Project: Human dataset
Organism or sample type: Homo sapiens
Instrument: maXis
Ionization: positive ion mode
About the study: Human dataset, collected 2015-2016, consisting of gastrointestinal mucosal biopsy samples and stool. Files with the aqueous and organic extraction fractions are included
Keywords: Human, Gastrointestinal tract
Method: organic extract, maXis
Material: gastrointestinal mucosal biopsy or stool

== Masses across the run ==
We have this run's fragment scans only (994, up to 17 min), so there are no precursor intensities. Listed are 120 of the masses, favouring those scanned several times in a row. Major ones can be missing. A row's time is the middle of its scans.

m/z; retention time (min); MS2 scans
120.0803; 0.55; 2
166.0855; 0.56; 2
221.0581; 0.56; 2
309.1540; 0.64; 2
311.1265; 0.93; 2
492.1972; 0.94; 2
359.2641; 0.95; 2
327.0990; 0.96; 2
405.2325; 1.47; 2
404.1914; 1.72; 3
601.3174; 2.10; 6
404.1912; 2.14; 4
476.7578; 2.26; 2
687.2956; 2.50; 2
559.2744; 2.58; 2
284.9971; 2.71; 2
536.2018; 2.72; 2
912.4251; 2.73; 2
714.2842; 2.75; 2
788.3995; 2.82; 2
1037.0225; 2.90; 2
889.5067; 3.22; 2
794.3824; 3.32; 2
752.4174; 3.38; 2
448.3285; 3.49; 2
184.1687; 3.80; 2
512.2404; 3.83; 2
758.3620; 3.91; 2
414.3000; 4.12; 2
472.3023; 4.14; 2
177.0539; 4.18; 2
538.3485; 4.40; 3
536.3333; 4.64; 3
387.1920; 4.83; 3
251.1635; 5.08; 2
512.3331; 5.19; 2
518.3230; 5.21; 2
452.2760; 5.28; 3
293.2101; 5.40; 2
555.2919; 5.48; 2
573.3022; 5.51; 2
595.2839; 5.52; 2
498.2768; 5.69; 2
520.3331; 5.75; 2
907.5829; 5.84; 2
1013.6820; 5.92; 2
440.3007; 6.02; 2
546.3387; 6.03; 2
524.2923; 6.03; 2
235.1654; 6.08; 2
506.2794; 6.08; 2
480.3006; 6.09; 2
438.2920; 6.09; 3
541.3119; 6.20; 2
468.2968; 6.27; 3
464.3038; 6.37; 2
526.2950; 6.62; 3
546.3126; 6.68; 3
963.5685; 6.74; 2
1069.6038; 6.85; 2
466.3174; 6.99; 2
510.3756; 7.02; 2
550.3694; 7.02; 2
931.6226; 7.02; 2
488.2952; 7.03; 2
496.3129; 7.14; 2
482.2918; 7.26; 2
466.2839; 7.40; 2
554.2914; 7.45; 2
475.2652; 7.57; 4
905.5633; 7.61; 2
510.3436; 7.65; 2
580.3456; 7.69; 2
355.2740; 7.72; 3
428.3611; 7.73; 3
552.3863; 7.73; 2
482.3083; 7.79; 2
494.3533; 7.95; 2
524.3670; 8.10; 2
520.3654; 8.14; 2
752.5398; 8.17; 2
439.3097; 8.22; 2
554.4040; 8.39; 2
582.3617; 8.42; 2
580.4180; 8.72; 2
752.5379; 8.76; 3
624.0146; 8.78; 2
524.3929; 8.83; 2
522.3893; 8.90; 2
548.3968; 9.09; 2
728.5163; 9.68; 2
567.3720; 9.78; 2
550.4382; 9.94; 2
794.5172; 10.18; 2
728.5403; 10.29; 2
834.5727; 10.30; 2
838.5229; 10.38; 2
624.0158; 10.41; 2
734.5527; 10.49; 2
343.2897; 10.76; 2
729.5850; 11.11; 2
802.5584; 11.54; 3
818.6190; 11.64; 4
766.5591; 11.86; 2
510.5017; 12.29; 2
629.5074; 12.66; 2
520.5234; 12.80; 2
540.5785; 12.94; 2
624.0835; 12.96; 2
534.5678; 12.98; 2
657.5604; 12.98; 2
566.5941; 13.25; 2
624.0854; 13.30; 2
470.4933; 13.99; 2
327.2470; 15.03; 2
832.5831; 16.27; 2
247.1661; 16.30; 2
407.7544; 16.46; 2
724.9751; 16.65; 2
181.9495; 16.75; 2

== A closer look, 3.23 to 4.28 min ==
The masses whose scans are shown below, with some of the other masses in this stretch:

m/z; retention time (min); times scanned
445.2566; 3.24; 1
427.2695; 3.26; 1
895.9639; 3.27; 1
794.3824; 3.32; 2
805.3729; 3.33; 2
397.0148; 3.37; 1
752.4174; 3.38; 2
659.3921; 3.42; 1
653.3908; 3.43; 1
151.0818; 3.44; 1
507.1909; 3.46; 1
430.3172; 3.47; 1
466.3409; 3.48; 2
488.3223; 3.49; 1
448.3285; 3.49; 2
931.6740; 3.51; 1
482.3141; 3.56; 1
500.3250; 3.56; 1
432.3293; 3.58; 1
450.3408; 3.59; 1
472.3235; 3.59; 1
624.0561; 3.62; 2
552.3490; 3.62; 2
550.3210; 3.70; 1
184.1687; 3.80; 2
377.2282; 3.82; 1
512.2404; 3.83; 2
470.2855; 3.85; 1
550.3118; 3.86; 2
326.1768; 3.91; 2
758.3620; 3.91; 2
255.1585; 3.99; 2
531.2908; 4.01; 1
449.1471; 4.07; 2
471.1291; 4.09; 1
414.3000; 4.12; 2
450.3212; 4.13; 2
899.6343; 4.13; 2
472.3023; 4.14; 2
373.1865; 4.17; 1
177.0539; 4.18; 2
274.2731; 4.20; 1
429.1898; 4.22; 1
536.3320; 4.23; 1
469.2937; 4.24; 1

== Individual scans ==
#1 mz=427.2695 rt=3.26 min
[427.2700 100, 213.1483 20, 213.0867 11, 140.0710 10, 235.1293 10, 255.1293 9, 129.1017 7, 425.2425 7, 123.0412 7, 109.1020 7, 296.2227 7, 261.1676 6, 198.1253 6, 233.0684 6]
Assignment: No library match. No confident formula. By mass alone: 140.0710 C7H10NO2+.

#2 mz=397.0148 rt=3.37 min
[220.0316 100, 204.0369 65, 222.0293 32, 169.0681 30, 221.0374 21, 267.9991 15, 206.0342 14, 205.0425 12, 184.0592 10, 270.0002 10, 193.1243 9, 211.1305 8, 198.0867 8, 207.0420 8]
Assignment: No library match. Formula candidates: C15H13N2O7S2+ 0.23.

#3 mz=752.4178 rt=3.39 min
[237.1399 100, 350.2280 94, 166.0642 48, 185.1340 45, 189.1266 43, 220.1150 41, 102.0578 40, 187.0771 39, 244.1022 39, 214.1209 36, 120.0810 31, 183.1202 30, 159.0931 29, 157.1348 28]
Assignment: Best formula C42H51F2N9O2 as [M+H]+; not identified further.
Peak assignments:
159.0931: C7H12FN2O+
185.1340: C11H18FO+
187.0771: C7H9F2N4+
244.1022: C9H10N9+

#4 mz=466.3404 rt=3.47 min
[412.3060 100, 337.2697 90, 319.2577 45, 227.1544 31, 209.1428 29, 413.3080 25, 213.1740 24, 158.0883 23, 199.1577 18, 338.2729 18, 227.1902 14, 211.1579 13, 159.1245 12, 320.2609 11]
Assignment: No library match. No confident formula. Precursor loses 3 H2O to 412.3060.

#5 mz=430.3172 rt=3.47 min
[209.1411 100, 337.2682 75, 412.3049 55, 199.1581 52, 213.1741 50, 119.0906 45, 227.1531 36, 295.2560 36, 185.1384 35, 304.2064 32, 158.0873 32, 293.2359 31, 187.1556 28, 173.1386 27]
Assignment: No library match. No confident formula. Precursor loses H2O to 412.3049.

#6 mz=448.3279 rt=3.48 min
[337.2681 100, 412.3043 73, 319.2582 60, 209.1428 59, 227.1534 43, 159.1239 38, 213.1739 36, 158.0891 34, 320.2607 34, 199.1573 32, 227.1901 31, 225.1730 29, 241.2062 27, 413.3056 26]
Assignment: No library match. No confident formula. Precursor loses 2 H2O to 412.3043.

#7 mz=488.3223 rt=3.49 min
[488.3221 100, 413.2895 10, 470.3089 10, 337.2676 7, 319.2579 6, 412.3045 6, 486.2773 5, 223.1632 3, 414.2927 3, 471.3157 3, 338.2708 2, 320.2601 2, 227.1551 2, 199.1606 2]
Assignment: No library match. No confident formula. Precursor loses H2O to 470.3089, C2H5NO2 to 413.2895.

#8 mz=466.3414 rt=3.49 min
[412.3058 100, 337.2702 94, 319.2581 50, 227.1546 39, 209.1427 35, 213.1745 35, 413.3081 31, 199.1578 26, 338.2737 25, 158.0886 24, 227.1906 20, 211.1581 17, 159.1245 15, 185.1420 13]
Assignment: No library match. No confident formula. Precursor loses 3 H2O to 412.3058.

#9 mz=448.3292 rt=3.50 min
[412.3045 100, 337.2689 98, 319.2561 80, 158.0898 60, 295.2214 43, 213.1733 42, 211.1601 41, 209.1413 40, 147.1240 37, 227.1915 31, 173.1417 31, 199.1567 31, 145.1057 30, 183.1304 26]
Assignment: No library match. No confident formula. Precursor loses 2 H2O to 412.3045. By mass alone: 147.1240 C5H15N4O+.

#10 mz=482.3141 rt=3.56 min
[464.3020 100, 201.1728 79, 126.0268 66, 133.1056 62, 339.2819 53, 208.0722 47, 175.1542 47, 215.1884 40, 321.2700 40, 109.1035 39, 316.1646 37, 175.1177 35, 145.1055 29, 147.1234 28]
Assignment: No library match. No confident formula. Precursor loses H2O to 464.3020. By mass alone: 147.1234 C5H15N4O+.

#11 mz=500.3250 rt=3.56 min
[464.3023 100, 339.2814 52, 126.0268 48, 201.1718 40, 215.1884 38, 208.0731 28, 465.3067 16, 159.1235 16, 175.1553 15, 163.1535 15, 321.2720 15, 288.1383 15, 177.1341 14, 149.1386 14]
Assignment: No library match. No confident formula. Precursor loses 2 H2O to 464.3023. By mass alone: 163.1535 C6H19N4O+, 149.1386 C5H17N4O+.

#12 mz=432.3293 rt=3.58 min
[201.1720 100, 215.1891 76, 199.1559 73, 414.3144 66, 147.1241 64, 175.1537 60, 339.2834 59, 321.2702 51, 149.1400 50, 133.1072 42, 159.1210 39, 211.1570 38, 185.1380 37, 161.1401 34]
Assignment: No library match. No confident formula. By mass alone: 161.1401 C6H17N4O+, 149.1400 C5H17N4O+, 147.1241 C5H15N4O+.

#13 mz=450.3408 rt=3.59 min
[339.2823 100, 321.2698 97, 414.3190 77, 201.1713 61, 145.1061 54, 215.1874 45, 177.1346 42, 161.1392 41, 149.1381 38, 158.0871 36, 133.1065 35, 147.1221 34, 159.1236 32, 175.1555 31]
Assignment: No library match. No confident formula. Precursor loses 2 H2O to 414.3190. By mass alone: 161.1392 C6H17N4O+, 149.1381 C5H17N4O+, 147.1221 C5H15N4O+.

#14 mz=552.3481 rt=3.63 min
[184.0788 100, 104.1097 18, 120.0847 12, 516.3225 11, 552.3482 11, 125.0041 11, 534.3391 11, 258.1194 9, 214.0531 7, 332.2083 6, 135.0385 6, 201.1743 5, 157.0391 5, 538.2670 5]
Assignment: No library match. No confident formula. Precursor loses H2O to 534.3391, 2 H2O to 516.3225.

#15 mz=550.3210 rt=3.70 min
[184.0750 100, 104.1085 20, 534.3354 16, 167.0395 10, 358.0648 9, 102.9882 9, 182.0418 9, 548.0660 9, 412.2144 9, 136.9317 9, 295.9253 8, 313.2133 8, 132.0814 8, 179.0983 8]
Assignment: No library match. No confident formula.

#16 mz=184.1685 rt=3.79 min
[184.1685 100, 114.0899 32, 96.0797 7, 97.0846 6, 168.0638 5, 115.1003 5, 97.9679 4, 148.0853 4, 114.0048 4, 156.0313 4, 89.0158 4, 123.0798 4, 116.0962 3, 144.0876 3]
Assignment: C11H22NO+; most likely C11H21NO as [M+H]+. No structure assigned.

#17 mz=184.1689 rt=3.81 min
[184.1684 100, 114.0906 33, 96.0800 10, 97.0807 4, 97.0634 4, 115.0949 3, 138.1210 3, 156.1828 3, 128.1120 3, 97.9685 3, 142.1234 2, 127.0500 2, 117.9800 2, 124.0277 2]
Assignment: C11H22NO+; most likely C11H21NO as [M+H]+. No structure assigned.
Peak assignments:
96.0800: C6H10N+
97.0634: C6H9O+
114.0906: C6H12NO+
184.1684: precursor

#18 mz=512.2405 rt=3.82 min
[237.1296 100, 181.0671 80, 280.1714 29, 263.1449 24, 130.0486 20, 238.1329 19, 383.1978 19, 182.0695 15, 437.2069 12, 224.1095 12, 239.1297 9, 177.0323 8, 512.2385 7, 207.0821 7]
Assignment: C24H38N3O7S+; most likely C24H37N3O7S as [M+H]+. No structure assigned. Class: Carboxylic acids and derivatives.
Candidates for C24H37N3O7S [M+H]+, with the chance of each:
CC(C)(C)c1cc(SCC(NC(=O)CCC(N)C(=O)O)C(=O)NCC(=O)O)cc(C(C)(C)C)c1O (in silico) 0.23
none of these 0.77
Peak assignments:
130.0486: C5H8NO3+
181.0671: C10H13OS+
207.0821: C12H15OS+
224.1095: C12H18NOS+
237.1296: C14H21OS+
239.1297: C10H23O4S+
263.1449: C16H23OS+
383.1978: C19H31N2O4S+
437.2069: C22H33N2O5S+
512.2385: precursor

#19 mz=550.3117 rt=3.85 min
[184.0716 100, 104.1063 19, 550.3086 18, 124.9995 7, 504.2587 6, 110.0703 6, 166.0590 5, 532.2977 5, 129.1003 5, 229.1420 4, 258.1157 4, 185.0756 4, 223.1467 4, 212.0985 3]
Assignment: Tentatively the lipid PC 18:1;O2 (C26H50NO10P, [M+H-H2O]+).
Peak assignments:
104.1063: C5H14NO+
124.9995: C2H6O4P+
184.0716: C5H15NO4P+
229.1420: C12H21O4+
532.2977: C26H47NO8P+
550.3086: precursor

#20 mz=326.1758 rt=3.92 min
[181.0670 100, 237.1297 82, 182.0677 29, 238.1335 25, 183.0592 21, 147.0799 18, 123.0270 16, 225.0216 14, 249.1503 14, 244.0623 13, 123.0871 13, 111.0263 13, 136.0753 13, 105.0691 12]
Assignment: C17H28NO3S+; most likely C17H27NO3S as [M+H]+. No structure assigned. This scan alone may not settle the call.
Peak assignments:
105.0691: C8H9+
111.0263: C6H7S+
136.0753: C8H10NO+
147.0799: C10H11O+
181.0670: C10H13OS+
237.1297: C14H21OS+
249.1503: C12H25O3S+

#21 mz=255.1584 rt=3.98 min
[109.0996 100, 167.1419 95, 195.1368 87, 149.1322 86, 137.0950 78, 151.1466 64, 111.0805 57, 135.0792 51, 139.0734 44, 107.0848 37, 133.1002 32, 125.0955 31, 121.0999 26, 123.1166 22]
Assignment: C14H23O4+; most likely C14H22O4 as [M+H]+. No structure assigned.
Peak assignments:
107.0848: C8H11+
109.0996: C8H13+
111.0805: C7H11O+
121.0999: C9H13+
123.1166: C9H15+
125.0955: C8H13O+
133.1002: C10H13+
135.0792: C9H11O+
137.0950: C9H13O+
139.0734: C8H11O2+
149.1322: C11H17+
151.1466: C11H19+
167.1419: C11H19O+
195.1368: C12H19O2+

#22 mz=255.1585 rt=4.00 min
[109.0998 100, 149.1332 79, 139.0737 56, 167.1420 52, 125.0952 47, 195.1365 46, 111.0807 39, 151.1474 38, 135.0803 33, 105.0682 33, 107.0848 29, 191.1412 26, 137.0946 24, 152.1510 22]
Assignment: Ion formula C14H23O4+; adduct and structure open.
Peak assignments:
105.0682: C8H9+
107.0848: C8H11+
109.0998: C8H13+
111.0807: C7H11O+
125.0952: C8H13O+
135.0803: C9H11O+
137.0946: C9H13O+
139.0737: C8H11O2+
151.1474: C11H19+
167.1420: C11H19O+
191.1412: C13H19O+
195.1365: C12H19O2+

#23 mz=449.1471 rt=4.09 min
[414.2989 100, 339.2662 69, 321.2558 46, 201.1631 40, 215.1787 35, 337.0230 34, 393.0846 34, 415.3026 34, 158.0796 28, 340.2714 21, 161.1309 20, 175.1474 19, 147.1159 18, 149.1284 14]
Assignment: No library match. No confident formula. Precursor loses C4H8 to 393.0846. By mass alone: 147.1159 C11H15+.

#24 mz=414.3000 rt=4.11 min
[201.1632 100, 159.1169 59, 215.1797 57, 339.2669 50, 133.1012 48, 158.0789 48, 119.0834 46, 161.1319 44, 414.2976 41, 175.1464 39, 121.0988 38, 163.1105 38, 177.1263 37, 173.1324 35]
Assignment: Ion formula C26H40NO3+; adduct and structure open. Class: Steroids and steroid derivatives. Possibly formed in the source.
Peak assignments:
133.1012: C10H13+
158.0789: C7H12NO3+
159.1169: C12H15+
161.1319: C12H17+
163.1105: C11H15O+
173.1324: C13H17+
175.1464: C13H19+
177.1263: C12H17O+
201.1632: C15H21+
215.1797: C16H23+
339.2669: C24H35O+
414.2976: precursor

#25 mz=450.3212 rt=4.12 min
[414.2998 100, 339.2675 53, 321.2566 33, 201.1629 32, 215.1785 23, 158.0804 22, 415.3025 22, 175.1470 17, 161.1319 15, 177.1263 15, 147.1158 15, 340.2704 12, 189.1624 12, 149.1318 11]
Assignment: Ion formula C26H44NO5+; adduct and structure open. Class: Steroids and steroid derivatives. Possibly formed in the source.
Peak assignments:
147.1158: C11H15+
149.1318: C11H17+
158.0804: C7H12NO3+
161.1319: C12H17+
175.1470: C13H19+
177.1263: C12H17O+
189.1624: C14H21+
201.1629: C15H21+
215.1785: C16H23+
321.2566: C24H33+
339.2675: C24H35O+
414.2998: C26H40NO3+

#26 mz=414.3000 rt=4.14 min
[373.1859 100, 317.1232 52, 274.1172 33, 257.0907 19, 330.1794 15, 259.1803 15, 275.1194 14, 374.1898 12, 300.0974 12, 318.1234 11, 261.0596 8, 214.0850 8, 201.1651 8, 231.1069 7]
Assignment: Ion formula C26H40NO3+; adduct and structure open. This scan alone may not settle the call. Much of the strong signal is not assigned to this ion.

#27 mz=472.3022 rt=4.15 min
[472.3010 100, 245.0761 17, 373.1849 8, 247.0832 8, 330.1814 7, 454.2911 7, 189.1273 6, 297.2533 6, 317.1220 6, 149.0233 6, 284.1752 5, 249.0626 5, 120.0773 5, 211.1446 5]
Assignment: C26H43NNaO5+; most likely C26H43NO5 as [M+Na]+. No structure assigned. This scan alone may not settle the call.
Candidates for C26H43NO5 [M+Na]+, with the chance of each:
Glycohyodeoxycholic acid, CC(CCC(=O)NCC(=O)O)C1CCC2C3CC(O)C4CC(O)CCC4(C)C3CCC12C 0.07
Glycoursodeoxycholic acid, CC(CCC(=O)NCC(=O)O)C1CCC2C3C(O)CC4CC(O)CCC4(C)C3CCC12C 0.03
none of these 0.90
Peak assignments:
120.0773: C6H11NNa+
149.0233: C8H5O3+
189.1273: C13H17O+
245.0761: C12H14NaO4+
454.2911: C26H41NNaO4+
472.3010: precursor

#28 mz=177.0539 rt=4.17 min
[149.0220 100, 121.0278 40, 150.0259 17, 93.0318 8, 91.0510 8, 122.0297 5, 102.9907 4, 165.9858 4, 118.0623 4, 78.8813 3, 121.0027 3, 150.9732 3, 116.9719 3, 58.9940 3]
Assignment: Ion formula C10H9O3+; adduct and structure open. This scan alone may not settle the call.
Candidates for C10H10O4 [M+H-H2O]+, with the chance of each:
Monoethyl phthalate, CCOC(=O)c1ccccc1C(=O)O 0.32
none of these 0.68
Peak assignments:
93.0318: C6H5O+
121.0278: C7H5O2+
149.0220: C8H5O3+

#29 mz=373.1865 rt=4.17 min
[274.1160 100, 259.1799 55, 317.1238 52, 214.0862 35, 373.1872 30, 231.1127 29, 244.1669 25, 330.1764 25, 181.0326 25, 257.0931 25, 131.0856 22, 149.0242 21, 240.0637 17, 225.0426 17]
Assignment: C19H25N4O4+; most likely C19H24N4O4 as [M+H]+. No structure assigned. This scan alone may not settle the call.
Peak assignments:
131.0856: C10H11+
214.0862: C13H12NO2+
231.1127: C13H15N2O2+
240.0637: C14H10NO3+
259.1799: C16H23N2O+
274.1160: C14H16N3O3+
317.1238: C15H17N4O4+
330.1764: C18H24N3O3+
373.1872: precursor

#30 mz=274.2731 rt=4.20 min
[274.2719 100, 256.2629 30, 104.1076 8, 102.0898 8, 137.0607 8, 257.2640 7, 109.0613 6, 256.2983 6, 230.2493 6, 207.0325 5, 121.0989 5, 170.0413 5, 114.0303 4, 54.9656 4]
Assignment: Ion formula C16H36NO2+; adduct and structure open.

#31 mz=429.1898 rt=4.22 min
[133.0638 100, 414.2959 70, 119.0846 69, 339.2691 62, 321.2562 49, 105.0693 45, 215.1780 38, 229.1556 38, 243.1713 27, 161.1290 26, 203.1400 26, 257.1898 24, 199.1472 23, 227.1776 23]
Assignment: Tentative composition C24H29O7+.
Peak assignments:
105.0693: C8H9+
119.0846: C9H11+
133.0638: C9H9O+
199.1472: C15H19+
215.1780: C16H23+
227.1776: C17H23+
229.1556: C16H21O+
243.1713: C17H23O+
257.1898: C18H25O+

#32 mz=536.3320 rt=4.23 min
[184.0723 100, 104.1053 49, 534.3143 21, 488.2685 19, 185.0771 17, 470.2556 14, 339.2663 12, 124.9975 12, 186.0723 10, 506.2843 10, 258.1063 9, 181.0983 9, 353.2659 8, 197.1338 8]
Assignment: Tentative composition C26H51NO8P+. Class: Glycerophospholipids.
Peak assignments:
104.1053: C5H14NO+
181.0983: C7H18O3P+
184.0723: C5H15NO4P+
353.2659: C21H37O4+
506.2843: C24H45NO8P+

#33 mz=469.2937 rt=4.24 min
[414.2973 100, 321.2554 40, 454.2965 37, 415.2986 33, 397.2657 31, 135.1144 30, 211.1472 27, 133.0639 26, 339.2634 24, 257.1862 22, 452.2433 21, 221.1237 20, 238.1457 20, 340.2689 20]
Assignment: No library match. No confident formula.

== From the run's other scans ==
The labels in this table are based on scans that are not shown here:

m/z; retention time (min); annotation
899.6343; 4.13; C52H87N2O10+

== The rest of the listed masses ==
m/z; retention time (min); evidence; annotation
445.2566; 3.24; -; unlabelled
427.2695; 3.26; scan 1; unlabelled
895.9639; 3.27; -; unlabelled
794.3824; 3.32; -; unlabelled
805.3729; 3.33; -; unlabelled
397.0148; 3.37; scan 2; unlabelled
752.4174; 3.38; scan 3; probably C42H51F2N9O2 [M+H]+
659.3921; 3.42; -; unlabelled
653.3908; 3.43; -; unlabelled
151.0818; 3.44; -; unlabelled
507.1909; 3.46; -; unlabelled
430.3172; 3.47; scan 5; unlabelled
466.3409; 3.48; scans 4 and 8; unlabelled
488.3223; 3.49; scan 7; unlabelled
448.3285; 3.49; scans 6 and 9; unlabelled
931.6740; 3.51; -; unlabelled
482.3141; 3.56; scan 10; unlabelled
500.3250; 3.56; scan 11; unlabelled
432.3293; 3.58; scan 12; unlabelled
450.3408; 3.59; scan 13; unlabelled
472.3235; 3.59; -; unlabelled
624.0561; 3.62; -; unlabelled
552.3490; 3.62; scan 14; unlabelled
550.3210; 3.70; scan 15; unlabelled
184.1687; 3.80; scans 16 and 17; probably C11H21NO [M+H]+
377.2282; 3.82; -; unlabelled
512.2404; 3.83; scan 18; probably C24H37N3O7S [M+H]+
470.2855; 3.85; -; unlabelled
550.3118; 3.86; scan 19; tentatively PC 18:1;O2, C26H50NO10P [M+H-H2O]+
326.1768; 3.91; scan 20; probably C17H27NO3S [M+H]+
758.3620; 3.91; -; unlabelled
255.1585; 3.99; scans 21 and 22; probably C14H22O4 [M+H]+
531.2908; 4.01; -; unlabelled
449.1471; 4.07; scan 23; unlabelled
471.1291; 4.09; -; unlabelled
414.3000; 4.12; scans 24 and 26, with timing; probably [M+H-2H2O]+ of the molecule that gives 472.3023 (C26H43NO5)
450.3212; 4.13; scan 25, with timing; probably [M+H]+ of the molecule that gives 472.3023 (C26H43NO5)
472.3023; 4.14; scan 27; probably C26H43NO5 [M+Na]+
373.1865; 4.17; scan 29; probably C19H24N4O4 [M+H]+
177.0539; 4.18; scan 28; probably C10H9O3+
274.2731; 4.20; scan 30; probably C16H36NO2+
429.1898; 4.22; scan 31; tentatively C24H29O7+
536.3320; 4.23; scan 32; tentatively C26H51NO8P+
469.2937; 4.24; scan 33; unlabelled

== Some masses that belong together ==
- At 4.14 min, 3 masses probably come from one molecule, C26H43NO5: 472.3023 [M+Na]+, 450.3212 [M+H]+ and 414.3000 [M+H-2H2O]+.